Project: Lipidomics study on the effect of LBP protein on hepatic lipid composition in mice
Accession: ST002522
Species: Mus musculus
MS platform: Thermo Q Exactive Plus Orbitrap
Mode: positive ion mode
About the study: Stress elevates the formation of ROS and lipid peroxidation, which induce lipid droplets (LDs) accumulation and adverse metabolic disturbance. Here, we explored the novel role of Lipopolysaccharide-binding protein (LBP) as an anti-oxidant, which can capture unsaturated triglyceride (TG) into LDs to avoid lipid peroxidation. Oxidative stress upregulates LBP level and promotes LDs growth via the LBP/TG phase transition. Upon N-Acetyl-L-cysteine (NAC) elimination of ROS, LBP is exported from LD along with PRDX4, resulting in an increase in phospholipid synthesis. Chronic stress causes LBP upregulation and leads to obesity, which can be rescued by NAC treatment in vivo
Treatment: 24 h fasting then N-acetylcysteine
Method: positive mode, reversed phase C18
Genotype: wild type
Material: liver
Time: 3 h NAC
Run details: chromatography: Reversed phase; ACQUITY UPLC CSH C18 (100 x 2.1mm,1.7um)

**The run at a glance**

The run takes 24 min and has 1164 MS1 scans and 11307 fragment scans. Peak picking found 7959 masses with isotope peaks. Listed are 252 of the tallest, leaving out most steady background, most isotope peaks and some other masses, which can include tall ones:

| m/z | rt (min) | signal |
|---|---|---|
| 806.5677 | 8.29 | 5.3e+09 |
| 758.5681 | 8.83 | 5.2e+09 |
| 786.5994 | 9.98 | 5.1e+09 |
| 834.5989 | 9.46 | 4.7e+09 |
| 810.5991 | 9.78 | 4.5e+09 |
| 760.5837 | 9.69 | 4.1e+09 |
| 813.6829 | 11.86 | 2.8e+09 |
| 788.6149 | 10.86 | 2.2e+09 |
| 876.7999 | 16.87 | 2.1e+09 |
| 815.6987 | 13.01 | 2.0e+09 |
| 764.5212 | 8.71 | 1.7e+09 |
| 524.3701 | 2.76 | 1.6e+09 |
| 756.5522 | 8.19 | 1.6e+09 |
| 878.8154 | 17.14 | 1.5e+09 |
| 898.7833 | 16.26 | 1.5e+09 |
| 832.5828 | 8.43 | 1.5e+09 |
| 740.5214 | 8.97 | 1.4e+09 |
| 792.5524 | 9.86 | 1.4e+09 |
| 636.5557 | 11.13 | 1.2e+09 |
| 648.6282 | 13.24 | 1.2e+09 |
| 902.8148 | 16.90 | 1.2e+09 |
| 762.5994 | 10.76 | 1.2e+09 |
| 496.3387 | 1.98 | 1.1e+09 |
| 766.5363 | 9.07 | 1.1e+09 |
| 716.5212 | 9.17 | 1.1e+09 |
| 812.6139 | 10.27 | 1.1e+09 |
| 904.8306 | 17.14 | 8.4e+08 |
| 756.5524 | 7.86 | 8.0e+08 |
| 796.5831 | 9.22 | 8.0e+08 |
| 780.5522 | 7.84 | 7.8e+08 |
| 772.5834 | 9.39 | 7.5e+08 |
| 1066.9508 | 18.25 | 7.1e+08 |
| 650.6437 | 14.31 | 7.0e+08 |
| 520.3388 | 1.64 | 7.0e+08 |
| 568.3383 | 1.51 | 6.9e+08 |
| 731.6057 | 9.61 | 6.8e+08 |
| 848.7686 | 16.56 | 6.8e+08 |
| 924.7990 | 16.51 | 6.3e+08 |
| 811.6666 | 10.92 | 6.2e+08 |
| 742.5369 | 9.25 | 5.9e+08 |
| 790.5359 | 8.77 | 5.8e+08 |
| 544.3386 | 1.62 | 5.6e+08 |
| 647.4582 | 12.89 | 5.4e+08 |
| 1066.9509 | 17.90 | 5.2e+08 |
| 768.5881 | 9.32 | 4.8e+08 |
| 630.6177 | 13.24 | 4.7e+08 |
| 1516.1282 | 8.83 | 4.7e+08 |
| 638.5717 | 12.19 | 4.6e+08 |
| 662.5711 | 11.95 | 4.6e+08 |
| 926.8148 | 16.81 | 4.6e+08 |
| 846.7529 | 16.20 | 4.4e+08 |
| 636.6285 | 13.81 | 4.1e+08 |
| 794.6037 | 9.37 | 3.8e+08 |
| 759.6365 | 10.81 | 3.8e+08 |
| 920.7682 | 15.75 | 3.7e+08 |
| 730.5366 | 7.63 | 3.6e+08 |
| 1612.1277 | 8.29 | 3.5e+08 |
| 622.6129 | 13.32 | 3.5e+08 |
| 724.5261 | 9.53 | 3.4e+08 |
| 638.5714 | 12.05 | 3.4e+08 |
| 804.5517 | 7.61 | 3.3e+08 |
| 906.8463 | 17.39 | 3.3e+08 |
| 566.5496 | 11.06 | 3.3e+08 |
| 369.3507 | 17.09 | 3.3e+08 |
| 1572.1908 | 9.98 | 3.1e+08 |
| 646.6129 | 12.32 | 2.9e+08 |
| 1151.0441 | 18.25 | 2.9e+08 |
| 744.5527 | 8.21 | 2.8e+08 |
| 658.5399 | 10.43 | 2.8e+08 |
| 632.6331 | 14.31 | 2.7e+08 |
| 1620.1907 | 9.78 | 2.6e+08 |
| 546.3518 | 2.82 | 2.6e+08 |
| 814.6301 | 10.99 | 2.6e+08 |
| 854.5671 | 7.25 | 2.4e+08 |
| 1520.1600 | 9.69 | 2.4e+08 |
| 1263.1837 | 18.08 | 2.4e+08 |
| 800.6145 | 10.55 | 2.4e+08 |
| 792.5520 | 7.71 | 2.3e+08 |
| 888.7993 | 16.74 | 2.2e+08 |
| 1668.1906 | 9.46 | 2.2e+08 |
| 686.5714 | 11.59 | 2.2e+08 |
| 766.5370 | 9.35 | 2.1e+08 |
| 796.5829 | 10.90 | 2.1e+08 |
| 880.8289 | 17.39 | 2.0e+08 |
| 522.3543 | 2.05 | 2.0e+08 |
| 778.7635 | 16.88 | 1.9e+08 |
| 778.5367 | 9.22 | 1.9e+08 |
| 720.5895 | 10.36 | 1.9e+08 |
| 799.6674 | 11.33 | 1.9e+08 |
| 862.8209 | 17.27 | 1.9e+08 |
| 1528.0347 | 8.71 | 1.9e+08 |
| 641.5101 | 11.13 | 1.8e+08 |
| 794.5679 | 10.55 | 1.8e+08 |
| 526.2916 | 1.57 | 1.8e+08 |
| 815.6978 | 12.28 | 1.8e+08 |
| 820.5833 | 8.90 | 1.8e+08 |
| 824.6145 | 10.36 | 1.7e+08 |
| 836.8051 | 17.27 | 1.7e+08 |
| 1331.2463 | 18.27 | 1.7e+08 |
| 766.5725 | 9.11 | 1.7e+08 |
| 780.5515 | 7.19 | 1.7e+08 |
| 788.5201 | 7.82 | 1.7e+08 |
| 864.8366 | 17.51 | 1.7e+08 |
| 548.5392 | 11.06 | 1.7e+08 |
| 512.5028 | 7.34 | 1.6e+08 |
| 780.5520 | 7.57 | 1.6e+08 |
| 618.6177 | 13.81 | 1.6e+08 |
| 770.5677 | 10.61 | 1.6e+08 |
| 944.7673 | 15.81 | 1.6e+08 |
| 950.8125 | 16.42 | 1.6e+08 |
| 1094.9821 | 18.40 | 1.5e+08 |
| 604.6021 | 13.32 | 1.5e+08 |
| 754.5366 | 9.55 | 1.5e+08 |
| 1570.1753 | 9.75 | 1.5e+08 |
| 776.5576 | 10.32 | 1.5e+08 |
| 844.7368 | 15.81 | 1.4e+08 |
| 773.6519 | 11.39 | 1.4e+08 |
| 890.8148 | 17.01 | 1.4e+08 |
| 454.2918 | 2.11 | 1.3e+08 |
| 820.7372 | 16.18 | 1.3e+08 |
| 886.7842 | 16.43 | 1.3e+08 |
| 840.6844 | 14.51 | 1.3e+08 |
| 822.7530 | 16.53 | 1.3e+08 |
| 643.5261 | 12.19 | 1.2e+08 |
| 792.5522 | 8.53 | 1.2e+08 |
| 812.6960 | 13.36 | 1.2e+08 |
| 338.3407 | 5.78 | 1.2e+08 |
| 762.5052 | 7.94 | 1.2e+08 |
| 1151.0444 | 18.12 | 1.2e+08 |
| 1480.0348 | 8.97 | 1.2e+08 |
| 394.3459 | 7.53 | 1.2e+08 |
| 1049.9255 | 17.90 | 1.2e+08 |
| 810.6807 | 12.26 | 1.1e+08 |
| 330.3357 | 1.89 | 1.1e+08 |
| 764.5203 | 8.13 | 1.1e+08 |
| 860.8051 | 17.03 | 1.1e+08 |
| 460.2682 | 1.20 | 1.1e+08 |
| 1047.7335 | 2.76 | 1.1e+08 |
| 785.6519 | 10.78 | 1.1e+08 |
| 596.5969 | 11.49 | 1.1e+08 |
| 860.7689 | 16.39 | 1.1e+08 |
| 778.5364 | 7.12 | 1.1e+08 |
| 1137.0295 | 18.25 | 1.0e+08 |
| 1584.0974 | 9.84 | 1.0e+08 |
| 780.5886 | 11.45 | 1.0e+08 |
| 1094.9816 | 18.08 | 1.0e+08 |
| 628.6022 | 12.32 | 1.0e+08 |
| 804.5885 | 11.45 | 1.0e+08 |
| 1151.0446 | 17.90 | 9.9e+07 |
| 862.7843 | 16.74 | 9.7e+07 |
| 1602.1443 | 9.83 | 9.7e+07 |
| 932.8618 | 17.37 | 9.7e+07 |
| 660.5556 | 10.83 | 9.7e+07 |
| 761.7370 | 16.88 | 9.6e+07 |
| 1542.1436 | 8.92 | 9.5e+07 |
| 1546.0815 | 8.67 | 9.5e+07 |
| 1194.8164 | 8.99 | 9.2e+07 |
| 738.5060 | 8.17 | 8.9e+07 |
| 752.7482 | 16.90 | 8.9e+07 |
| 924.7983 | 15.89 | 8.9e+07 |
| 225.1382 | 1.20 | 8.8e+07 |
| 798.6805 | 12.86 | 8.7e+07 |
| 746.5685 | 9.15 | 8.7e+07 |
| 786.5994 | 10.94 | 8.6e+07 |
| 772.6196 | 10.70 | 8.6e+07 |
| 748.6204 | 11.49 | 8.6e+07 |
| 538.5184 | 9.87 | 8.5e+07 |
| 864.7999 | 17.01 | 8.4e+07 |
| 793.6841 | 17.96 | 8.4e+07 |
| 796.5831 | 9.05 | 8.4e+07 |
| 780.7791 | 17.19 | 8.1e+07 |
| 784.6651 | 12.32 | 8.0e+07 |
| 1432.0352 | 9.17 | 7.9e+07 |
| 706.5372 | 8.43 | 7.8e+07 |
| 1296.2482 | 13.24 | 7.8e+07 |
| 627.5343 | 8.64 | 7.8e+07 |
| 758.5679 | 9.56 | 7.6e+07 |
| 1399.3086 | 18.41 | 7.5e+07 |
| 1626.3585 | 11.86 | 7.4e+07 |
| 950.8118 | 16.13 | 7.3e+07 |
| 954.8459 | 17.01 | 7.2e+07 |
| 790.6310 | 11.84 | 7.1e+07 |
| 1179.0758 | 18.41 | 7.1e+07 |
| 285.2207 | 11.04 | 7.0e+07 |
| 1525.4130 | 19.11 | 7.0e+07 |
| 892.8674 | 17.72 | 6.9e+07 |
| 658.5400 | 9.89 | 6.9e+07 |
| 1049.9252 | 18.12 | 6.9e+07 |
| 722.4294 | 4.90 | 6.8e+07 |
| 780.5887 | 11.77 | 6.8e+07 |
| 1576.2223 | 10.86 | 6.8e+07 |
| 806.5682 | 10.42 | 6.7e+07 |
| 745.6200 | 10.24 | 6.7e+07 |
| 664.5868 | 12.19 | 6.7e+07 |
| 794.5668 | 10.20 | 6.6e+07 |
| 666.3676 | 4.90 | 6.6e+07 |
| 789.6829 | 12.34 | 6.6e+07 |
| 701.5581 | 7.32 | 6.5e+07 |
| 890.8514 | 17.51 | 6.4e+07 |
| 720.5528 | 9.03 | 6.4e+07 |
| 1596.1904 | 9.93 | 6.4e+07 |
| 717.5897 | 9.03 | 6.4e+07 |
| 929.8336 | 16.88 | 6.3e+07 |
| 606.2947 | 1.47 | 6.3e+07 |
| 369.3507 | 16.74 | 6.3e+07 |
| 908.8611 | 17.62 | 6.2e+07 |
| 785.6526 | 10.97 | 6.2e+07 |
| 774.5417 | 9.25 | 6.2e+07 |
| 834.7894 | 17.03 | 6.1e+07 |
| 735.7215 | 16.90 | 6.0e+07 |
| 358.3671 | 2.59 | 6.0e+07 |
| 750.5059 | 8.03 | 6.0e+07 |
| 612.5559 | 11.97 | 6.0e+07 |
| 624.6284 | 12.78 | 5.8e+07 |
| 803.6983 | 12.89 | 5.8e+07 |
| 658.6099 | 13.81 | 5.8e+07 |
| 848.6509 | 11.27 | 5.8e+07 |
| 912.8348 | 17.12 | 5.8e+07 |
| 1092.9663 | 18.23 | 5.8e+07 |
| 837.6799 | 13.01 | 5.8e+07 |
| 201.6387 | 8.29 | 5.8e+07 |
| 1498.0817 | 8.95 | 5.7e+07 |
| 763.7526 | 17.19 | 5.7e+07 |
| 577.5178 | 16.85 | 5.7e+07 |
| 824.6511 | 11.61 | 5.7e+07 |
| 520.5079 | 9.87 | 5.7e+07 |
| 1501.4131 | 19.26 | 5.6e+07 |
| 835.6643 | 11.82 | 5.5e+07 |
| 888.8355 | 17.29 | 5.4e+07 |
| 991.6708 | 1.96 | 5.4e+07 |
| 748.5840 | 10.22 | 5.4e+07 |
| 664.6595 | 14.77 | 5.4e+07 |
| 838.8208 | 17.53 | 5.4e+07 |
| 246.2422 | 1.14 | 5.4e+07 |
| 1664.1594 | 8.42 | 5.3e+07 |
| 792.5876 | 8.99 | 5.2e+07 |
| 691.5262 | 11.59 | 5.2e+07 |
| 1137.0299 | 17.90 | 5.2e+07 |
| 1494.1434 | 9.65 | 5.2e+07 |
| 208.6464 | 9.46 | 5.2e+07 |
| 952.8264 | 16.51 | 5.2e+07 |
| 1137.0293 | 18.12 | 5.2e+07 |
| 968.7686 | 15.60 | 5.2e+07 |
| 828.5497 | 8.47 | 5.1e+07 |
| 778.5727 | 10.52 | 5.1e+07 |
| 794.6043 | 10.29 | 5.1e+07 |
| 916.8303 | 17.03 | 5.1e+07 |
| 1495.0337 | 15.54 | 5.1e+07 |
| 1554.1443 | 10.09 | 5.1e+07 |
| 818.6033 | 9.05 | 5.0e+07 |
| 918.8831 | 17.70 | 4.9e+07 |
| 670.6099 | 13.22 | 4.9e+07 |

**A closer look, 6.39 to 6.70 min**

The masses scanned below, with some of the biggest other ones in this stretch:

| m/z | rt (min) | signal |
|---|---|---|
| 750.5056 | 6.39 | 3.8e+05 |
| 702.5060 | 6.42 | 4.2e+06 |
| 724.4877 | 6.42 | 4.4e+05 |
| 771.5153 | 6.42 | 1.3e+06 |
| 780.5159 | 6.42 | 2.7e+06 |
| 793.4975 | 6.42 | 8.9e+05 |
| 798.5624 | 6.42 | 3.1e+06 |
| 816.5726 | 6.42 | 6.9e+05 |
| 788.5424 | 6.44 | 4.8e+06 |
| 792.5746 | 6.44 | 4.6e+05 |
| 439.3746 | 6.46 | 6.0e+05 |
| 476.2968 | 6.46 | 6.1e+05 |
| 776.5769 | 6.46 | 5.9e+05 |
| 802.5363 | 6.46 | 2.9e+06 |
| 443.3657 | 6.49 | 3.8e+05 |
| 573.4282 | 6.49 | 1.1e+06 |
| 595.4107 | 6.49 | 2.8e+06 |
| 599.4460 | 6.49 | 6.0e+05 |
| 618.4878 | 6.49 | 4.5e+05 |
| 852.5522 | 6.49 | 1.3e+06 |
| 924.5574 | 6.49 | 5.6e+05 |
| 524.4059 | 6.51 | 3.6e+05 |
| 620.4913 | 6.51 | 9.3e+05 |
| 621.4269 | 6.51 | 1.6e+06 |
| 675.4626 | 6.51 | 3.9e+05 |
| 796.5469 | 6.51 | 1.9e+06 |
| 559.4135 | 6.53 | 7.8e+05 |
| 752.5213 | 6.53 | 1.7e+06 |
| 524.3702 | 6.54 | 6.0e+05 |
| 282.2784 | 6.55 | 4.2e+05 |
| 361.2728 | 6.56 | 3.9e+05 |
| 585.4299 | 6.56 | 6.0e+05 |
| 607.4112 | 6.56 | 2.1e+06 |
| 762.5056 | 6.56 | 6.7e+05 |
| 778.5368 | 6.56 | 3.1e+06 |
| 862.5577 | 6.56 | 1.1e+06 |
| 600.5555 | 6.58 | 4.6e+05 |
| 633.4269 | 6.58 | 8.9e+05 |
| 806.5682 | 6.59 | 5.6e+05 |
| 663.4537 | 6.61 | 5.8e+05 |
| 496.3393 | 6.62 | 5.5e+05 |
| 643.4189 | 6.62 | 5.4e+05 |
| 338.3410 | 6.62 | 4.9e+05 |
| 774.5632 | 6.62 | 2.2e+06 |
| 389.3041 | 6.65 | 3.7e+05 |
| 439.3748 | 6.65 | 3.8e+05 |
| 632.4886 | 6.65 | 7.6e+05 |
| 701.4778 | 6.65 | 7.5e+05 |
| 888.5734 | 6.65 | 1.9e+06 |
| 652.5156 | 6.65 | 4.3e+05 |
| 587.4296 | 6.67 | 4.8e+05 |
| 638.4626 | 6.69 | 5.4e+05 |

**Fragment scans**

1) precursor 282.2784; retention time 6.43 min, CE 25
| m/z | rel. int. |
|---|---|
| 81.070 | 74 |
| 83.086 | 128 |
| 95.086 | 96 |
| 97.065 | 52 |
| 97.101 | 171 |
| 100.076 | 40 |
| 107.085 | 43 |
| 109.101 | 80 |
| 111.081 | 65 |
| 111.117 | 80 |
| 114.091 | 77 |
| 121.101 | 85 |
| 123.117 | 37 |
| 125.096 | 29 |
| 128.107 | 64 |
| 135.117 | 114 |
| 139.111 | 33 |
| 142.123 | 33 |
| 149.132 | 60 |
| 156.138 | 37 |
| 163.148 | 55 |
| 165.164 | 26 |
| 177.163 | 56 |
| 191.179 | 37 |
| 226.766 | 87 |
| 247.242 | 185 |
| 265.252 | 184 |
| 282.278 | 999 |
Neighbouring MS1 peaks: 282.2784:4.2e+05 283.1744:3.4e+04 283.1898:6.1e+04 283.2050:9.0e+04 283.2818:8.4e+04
Likely formula C18H35NO ([M+H]+, ion C18H36NO+). Estimated probability 0.75. Likely class: Fatty Acyls.
Peaks: 81.070 C6H9+ | 83.086 C6H11+ | 95.086 C7H11+ | 97.065 C6H9O+ | 97.101 C7H13+ | 100.076 C5H10NO+ | 107.085 C8H11+ | 109.101 C8H13+ | 111.081 C7H11O+ | 111.117 C8H15+ | 114.091 C6H12NO+ | 121.101 C9H13+ | 123.117 C9H15+ | 125.096 C8H13O+ | 128.107 C7H14NO+ | 135.117 C10H15+ | 142.123 C8H16NO+ | 149.132 C11H17+ | 156.138 C9H18NO+ | 165.164 C12H21+ | 247.242 C18H31+ | 282.278 precursor

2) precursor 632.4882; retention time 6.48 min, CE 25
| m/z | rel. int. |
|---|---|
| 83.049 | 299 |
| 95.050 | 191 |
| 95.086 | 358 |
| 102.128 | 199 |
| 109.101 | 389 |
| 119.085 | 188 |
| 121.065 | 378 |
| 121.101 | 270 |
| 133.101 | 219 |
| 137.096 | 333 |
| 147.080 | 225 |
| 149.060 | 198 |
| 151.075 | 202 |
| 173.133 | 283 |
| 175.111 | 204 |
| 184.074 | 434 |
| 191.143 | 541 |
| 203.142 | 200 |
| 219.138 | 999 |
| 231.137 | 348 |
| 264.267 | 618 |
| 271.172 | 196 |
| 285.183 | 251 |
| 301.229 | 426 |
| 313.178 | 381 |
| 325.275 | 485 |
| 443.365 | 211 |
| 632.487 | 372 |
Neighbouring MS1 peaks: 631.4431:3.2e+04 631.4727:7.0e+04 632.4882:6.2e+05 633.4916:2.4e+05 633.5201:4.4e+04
Fragments with one fitting formula: 173.133 C13H17+, 121.101 C9H13+, 119.085 C9H11+, 109.101 C8H13+, 102.128 C6H16N+, 95.086 C7H11+, 95.050 C6H7O+, 83.049 C5H7O+.

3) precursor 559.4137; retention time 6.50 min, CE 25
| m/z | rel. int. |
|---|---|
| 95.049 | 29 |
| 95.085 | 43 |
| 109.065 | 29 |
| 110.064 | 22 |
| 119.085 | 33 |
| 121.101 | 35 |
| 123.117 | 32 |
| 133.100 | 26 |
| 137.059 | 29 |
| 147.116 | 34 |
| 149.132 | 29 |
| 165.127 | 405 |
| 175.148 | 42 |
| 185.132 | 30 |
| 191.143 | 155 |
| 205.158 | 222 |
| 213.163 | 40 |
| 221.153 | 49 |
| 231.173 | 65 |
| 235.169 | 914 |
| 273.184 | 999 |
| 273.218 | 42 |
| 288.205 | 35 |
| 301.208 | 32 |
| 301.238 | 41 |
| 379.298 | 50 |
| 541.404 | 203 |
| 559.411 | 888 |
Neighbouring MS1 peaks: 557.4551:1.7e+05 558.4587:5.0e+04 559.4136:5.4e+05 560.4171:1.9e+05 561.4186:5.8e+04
Neutral losses: H2O to 541.404. Candidate ion formulas, none certain: C30H59N2O5S+ 0.13.

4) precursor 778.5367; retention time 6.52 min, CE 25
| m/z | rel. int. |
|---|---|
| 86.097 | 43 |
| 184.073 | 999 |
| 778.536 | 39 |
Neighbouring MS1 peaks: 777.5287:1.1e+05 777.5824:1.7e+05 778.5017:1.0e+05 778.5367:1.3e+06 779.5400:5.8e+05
Likely formula C44H76NO8P ([M+H]+, ion C44H77NO8P+). Estimated probability 0.97.
Peaks: 86.097 C5H12N+ | 184.073 C5H15NO4P+ | 778.536 precursor

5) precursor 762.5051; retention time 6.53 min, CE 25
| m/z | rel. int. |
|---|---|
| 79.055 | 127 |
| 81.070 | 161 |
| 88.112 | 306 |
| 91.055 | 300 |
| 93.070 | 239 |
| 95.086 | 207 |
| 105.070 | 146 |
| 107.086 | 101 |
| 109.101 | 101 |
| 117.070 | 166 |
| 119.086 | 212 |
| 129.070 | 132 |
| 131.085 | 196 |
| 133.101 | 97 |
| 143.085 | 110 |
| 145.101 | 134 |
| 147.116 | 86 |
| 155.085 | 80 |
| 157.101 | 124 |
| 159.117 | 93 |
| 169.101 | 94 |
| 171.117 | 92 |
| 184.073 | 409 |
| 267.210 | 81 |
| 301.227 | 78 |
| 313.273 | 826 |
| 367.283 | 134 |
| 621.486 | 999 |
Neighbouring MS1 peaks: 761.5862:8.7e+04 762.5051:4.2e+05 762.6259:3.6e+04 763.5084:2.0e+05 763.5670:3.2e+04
Composition C43H73NO8P+; not identified further. Estimated probability 0.96. Likely class: Glycerophospholipids.
Peaks: 79.055 C6H7+ | 81.070 C6H9+ | 88.112 C5H14N+ | 91.055 C7H7+ | 93.070 C7H9+ | 95.086 C7H11+ | 105.070 C8H9+ | 107.086 C8H11+ | 109.101 C8H13+ | 117.070 C9H9+ | 119.086 C9H11+ | 129.070 C10H9+ | 131.085 C10H11+ | 133.101 C10H13+ | 143.085 C11H11+ | 145.101 C11H13+ | 147.116 C11H15+ | 157.101 C12H13+ | 159.117 C12H15+ | 169.101 C13H13+ | 171.117 C13H15+ | 184.073 C5H15NO4P+

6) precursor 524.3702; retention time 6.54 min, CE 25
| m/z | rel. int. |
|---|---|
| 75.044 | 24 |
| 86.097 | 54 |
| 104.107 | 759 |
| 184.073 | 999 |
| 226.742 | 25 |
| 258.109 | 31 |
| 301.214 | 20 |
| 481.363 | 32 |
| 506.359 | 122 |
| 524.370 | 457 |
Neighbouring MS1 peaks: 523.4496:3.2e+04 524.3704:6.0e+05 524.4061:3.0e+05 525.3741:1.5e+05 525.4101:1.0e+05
Lipid: LPC 18:0 (C26H54NO7P, [M+H]+).
Peaks: 86.097 C5H12N+ | 104.107 C5H14NO+ | 184.073 C5H15NO4P+ | 524.370 precursor

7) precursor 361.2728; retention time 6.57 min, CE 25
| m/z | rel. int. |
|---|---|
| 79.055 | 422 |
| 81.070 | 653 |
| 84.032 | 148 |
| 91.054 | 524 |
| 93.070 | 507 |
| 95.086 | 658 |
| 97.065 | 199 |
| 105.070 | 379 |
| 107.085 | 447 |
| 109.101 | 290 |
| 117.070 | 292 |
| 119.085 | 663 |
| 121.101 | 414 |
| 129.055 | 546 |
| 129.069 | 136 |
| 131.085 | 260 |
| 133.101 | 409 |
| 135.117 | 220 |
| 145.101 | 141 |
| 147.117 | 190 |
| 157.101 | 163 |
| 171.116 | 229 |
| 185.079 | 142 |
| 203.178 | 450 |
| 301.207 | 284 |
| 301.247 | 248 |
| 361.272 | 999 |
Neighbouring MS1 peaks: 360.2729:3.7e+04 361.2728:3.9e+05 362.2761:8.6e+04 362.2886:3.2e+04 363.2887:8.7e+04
Tentative composition C23H37O3+. May be an in-source fragment. Estimated probability 0.78.
Peaks: 79.055 C6H7+ | 81.070 C6H9+ | 91.054 C7H7+ | 93.070 C7H9+ | 95.086 C7H11+ | 97.065 C6H9O+ | 105.070 C8H9+ | 107.085 C8H11+ | 109.101 C8H13+ | 117.070 C9H9+ | 119.085 C9H11+ | 121.101 C9H13+ | 129.055 C6H9O3+ | 129.069 C10H9+ | 133.101 C10H13+ | 135.117 C10H15+ | 145.101 C11H13+ | 147.117 C11H15+ | 157.101 C12H13+ | 171.116 C13H15+ | 361.272 precursor

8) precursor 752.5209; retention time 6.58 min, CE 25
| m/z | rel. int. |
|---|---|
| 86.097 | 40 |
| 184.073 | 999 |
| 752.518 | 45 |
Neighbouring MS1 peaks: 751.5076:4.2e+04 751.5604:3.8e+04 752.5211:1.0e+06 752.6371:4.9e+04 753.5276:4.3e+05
[M+H]+ of PC 34:5, C42H74NO8P. Estimated probability 0.99.
Peaks: 184.073 C5H15NO4P+ | 752.518 precursor

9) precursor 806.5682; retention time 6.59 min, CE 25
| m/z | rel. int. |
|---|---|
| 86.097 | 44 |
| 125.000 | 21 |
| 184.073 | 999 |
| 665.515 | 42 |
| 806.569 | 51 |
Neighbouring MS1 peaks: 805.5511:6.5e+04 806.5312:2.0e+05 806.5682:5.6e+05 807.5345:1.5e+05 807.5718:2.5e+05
Fragments are those of a phosphatidylcholine. Mass fits PC 38:6, C46H80NO8P, as [M+H]+. Only the total of carbons and double bonds is known.
Peaks: 86.097 C5H12N+ | 184.073 C5H15NO4P+ | 806.569 precursor

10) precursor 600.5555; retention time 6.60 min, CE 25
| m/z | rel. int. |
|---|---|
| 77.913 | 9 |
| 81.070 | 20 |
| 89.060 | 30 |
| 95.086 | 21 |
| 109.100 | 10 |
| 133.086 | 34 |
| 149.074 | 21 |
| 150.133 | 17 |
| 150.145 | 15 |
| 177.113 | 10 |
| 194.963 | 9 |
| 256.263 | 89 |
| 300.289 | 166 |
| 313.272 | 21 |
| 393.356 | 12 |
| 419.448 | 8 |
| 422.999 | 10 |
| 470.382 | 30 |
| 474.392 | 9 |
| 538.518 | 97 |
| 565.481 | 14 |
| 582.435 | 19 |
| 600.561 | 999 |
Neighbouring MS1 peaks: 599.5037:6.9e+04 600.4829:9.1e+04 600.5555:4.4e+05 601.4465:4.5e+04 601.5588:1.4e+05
Fragments with one fitting formula: 95.086 C7H11+, 89.060 C4H9O2+, 81.070 C6H9+. Commonly read as 89.060 (polyethylene glycol unit), though other structures fit.

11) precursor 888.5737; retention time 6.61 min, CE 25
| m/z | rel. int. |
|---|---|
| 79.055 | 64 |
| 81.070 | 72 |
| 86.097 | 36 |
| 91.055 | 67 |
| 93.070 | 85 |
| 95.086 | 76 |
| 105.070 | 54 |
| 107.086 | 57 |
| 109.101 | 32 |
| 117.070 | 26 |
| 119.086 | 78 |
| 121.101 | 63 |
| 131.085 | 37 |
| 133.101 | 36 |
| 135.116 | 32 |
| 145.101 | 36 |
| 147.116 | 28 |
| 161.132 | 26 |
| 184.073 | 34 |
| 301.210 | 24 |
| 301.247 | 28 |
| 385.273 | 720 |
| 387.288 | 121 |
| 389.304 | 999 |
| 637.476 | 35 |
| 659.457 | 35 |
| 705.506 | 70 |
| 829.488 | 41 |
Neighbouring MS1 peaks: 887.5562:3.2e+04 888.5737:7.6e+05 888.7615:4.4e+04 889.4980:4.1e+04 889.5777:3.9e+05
Composition C50H83NO10P+; not identified further. Estimated probability 0.97. Likely class: Glycerophospholipids.
Peaks: 79.055 C6H7+ | 81.070 C6H9+ | 91.055 C7H7+ | 93.070 C7H9+ | 95.086 C7H11+ | 105.070 C8H9+ | 107.086 C8H11+ | 119.086 C9H11+ | 121.101 C9H13+ | 389.304 C25H41O3+ | 705.506 C38H74O9P+

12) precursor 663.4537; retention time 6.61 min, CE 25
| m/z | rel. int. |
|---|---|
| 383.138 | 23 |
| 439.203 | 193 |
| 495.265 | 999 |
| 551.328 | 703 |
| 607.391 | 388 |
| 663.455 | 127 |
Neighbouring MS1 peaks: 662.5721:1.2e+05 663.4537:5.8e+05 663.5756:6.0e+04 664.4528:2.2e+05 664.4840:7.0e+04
[M+H]+, C42H63O4P, CC(C)(C)c1ccc(OP(=O)(Oc2ccc(C(C)(C)C)cc2C(C)(C)C)Oc2ccc(C(C)(C)C)cc2C(C)(C)C)c(C(C)(C)C)c1, Tris(2,4-di-tert-butylphenyl)phosphate [level 2]. Belongs to Organic acids and derivatives / Organic phosphoric acids and derivatives.
Peaks: 439.203 C26H32O4P+ | 495.265 C30H40O4P+ | 551.328 C34H48O4P+ | 607.391 C38H56O4P+ | 663.455 precursor

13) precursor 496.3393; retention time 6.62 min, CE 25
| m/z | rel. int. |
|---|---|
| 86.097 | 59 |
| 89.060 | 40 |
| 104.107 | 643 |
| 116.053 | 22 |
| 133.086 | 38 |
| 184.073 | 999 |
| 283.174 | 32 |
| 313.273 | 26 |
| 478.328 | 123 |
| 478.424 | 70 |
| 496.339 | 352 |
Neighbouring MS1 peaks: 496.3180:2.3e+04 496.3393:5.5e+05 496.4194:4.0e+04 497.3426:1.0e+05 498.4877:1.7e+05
lysophosphatidylcholine; LPC 16:0; C24H50NO7P; [M+H]+.
Peaks: 86.097 C5H12N+ | 104.107 C5H14NO+ | 184.073 C5H15NO4P+ | 478.328 C24H49NO6P+ | 496.339 precursor

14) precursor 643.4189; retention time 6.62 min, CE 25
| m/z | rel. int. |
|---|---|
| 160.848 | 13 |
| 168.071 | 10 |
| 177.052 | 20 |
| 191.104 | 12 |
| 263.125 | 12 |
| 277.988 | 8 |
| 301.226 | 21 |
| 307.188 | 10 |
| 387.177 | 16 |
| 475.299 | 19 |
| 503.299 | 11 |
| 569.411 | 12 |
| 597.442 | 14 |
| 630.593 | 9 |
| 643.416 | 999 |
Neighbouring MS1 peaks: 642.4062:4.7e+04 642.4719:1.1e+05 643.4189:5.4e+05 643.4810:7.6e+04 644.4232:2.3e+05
Tentative composition C36H60NaO8+. This ion alone may not settle the call.

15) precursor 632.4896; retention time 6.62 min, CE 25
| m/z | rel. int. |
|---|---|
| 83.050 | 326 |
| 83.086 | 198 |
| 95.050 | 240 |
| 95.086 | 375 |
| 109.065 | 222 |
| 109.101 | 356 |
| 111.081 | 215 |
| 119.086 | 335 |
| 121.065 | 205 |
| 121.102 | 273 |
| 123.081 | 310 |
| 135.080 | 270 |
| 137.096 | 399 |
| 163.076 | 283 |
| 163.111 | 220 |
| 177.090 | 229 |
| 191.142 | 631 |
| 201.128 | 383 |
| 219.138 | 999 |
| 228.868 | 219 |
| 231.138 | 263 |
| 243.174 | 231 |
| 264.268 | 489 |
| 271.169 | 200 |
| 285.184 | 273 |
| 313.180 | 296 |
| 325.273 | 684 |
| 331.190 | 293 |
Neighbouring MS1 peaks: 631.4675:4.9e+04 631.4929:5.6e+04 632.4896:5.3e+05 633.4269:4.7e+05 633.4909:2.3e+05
Fragments with one fitting formula: 123.081 C8H11O+, 121.102 C9H13+, 119.086 C9H11+, 111.081 C7H11O+, 109.101 C8H13+, 109.065 C7H9O+, 95.086 C7H11+, 95.050 C6H7O+, 83.086 C6H11+, 83.050 C5H7O+.

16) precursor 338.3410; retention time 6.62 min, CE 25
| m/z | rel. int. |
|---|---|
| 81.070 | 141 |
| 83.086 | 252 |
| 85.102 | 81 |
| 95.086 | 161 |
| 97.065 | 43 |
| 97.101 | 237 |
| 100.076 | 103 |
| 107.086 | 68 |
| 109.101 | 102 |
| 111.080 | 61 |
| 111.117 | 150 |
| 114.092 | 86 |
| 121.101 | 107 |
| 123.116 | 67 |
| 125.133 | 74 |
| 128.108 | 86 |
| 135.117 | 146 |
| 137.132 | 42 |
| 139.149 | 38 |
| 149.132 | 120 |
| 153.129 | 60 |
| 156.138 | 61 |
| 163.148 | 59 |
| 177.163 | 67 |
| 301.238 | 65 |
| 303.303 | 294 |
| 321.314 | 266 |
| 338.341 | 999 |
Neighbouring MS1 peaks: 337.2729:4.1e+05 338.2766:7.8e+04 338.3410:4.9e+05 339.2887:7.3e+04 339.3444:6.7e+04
Composition C22H44NO+; not identified further. Estimated probability 1.00.
Peaks: 81.070 C6H9+ | 83.086 C6H11+ | 85.102 C6H13+ | 95.086 C7H11+ | 97.065 C6H9O+ | 97.101 C7H13+ | 100.076 C5H10NO+ | 107.086 C8H11+ | 109.101 C8H13+ | 111.080 C7H11O+ | 111.117 C8H15+ | 114.092 C6H12NO+ | 121.101 C9H13+ | 123.116 C9H15+ | 125.133 C9H17+ | 128.108 C7H14NO+ | 135.117 C10H15+ | 139.149 C10H19+ | 149.132 C11H17+ | 156.138 C9H18NO+ | 163.148 C12H19+ | 177.163 C13H21+ | 321.314 C22H41O+ | 338.341 precursor

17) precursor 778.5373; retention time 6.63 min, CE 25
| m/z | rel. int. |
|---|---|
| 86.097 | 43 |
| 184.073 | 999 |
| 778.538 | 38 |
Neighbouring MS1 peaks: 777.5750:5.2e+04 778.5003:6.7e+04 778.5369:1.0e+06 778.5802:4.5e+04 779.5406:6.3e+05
Likely formula C44H76NO8P ([M+H]+, ion C44H77NO8P+). Estimated probability 0.97.
Peaks: 86.097 C5H12N+ | 184.073 C5H15NO4P+ | 778.538 precursor

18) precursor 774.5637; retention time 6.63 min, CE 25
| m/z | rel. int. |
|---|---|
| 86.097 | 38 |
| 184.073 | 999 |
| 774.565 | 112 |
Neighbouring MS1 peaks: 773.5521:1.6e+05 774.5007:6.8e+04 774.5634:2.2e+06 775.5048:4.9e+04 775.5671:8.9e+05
Likely formula C42H80NO9P ([M+H]+, ion C42H81NO9P+). Estimated probability 0.85. Likely class: Glycerophospholipids.
Peaks: 184.073 C5H15NO4P+ | 774.565 precursor

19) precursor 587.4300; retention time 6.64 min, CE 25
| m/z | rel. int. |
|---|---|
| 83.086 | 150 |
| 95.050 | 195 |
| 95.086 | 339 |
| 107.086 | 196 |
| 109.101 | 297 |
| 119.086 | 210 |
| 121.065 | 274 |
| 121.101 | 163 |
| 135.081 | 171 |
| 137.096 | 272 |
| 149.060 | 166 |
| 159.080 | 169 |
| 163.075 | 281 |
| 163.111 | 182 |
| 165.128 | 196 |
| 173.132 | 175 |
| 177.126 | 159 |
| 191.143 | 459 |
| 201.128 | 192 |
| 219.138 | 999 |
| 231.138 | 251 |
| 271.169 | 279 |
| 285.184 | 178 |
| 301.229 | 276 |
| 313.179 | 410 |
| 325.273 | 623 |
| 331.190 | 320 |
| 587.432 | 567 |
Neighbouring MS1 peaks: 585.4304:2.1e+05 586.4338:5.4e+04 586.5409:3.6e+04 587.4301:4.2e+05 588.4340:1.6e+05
Tentative composition C36H59O6+. Estimated probability 0.87.
Peaks: 83.086 C6H11+ | 95.050 C6H7O+ | 95.086 C7H11+ | 107.086 C8H11+ | 109.101 C8H13+ | 119.086 C9H11+ | 121.065 C8H9O+ | 121.101 C9H13+ | 135.081 C9H11O+ | 137.096 C9H13O+ | 149.060 C9H9O2+ | 159.080 C11H11O+ | 163.075 C10H11O2+ | 163.111 C11H15O+ | 165.128 C11H17O+ | 173.132 C13H17+ | 191.143 C13H19O+ | 201.128 C14H17O+ | 219.138 C14H19O2+ | 231.138 C15H19O2+ | 271.169 C18H23O2+ | 285.184 C19H25O2+ | 331.190 C20H27O4+ | 587.432 precursor

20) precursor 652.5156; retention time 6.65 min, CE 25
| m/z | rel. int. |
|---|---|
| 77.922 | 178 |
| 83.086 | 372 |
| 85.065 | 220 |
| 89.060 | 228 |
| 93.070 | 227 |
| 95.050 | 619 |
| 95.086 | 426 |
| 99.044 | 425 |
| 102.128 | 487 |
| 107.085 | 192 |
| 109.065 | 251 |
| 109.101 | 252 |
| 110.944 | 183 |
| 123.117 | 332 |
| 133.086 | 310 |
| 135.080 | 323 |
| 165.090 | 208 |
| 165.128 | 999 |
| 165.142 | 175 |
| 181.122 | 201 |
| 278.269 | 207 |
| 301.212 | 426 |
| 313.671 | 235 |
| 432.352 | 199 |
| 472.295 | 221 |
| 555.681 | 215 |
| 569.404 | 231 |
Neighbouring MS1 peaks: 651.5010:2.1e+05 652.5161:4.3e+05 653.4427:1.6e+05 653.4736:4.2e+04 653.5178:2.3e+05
Fragments with one fitting formula: 165.128 C11H17O+, 123.117 C9H15+, 109.101 C8H13+, 109.065 C7H9O+, 107.085 C8H11+, 102.128 C6H16N+, 99.044 C5H7O2+, 95.086 C7H11+, 95.050 C6H7O+, 93.070 C7H9+, 89.060 C4H9O2+, 85.065 C5H9O+, 83.086 C6H11+. Commonly read as 89.060 (polyethylene glycol unit), though other structures fit.

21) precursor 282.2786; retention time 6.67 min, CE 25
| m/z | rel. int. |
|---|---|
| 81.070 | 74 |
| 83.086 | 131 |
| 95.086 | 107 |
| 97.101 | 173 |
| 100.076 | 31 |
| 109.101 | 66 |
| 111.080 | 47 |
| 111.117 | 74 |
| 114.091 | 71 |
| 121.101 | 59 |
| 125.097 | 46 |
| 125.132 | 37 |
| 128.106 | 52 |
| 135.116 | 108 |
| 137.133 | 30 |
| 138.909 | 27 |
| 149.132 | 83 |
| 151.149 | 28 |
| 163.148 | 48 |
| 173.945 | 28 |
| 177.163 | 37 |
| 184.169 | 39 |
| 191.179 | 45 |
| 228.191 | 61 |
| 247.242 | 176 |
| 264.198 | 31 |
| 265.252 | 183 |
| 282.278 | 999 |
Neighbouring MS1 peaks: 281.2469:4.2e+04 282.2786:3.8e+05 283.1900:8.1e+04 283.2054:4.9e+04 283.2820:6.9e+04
Composition C18H36NO+; not identified further. Estimated probability 1.00. Likely class: Fatty Acyls.
Peaks: 81.070 C6H9+ | 83.086 C6H11+ | 95.086 C7H11+ | 97.101 C7H13+ | 100.076 C5H10NO+ | 109.101 C8H13+ | 111.080 C7H11O+ | 111.117 C8H15+ | 114.091 C6H12NO+ | 121.101 C9H13+ | 125.097 C8H13O+ | 125.132 C9H17+ | 135.116 C10H15+ | 137.133 C10H17+ | 149.132 C11H17+ | 151.149 C11H19+ | 184.169 C11H22NO+ | 247.242 C18H31+ | 265.252 C18H33O+ | 282.278 precursor

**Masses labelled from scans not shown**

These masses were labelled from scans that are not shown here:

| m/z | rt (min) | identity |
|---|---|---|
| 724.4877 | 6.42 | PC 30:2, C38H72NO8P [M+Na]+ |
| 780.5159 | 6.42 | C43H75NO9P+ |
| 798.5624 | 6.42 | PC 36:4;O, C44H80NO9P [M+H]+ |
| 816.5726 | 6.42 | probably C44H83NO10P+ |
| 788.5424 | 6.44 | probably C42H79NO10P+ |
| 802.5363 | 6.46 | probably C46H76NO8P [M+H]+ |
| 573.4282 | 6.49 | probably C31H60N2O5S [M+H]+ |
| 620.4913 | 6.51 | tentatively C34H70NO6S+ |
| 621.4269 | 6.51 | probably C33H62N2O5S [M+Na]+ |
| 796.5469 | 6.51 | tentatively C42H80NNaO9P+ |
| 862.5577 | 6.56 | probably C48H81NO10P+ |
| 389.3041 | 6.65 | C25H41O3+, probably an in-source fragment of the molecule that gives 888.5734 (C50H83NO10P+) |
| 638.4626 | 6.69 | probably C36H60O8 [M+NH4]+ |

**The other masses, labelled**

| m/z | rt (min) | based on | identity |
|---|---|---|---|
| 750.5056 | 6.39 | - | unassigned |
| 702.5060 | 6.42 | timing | probably [M+H]+ of the molecule that gives 724.4877 (PC 30:2) |
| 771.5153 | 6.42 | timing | probably [M+H]+ of the molecule that gives 788.5424 (C42H75O10P) |
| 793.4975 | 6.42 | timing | probably [M+Na]+ of the molecule that gives 788.5424 (C42H75O10P) |
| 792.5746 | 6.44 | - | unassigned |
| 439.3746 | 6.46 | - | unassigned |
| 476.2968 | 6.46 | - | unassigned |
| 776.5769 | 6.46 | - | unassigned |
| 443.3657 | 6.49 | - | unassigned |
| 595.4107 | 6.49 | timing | probably [M+Na]+ of the molecule that gives 573.4282 (C31H60N2O5S) |
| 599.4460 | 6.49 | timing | probably [M+H]+ of the molecule that gives 621.4269 (C33H62N2O5S) |
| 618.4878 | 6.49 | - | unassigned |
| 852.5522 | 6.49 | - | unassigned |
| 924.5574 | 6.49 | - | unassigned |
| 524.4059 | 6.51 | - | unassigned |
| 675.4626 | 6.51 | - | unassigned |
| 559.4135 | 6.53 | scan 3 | unassigned |
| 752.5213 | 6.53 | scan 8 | PC 34:5, C42H74NO8P [M+H]+ |
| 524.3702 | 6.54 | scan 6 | LPC 18:0, C26H54NO7P [M+H]+ |
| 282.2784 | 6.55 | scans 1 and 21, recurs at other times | probably C18H35NO [M+H]+ (perhaps background, or a peak's tail) |
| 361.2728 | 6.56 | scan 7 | tentatively C23H37O3+ |
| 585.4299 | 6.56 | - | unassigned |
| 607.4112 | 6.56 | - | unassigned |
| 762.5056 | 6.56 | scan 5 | C43H73NO8P+ |
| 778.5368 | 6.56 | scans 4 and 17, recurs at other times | probably C44H76NO8P [M+H]+ (perhaps background, or a peak's tail) |
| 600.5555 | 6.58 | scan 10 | unassigned |
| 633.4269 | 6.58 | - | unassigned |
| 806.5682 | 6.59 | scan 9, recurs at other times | PC 38:6, C46H80NO8P [M+H]+ (perhaps background, or a peak's tail) |
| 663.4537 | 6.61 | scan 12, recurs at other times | putatively Tris(2,4-di-tert-butylphenyl)phosphate, C42H63O4P [M+H]+, usually a lab contaminant (perhaps background, or a peak's tail) |
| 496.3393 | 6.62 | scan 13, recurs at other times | LPC 16:0, C24H50NO7P [M+H]+ (perhaps background, or a peak's tail) |
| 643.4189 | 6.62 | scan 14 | tentatively C36H60NaO8+ |
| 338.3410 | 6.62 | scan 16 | C22H44NO+ |
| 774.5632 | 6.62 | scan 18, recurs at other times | probably C42H80NO9P [M+H]+ (perhaps background, or a peak's tail) |
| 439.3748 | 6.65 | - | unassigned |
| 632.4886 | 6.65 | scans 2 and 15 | unassigned |
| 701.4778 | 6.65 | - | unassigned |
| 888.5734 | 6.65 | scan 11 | C50H83NO10P+ |
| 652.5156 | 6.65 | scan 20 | unassigned |
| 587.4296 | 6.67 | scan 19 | tentatively C36H59O6+ |

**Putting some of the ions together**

- At 6.42 min, 2 masses probably come from one molecule, PC 30:2 (C38H72NO8P): 724.4877 [M+Na]+ and 702.5060 [M+H]+.
- At 6.44 min, 3 masses probably come from one molecule, C42H75O10P: 788.5424 [M+NH4]+, 771.5153 [M+H]+ and 793.4975 [M+Na]+.
- At 6.49 min, 2 masses probably come from one molecule, C31H60N2O5S: 573.4282 [M+H]+ and 595.4107 [M+Na]+.
- At 6.51 min, 2 masses probably come from one molecule, C33H62N2O5S: 621.4269 [M+Na]+ and 599.4460 [M+H]+.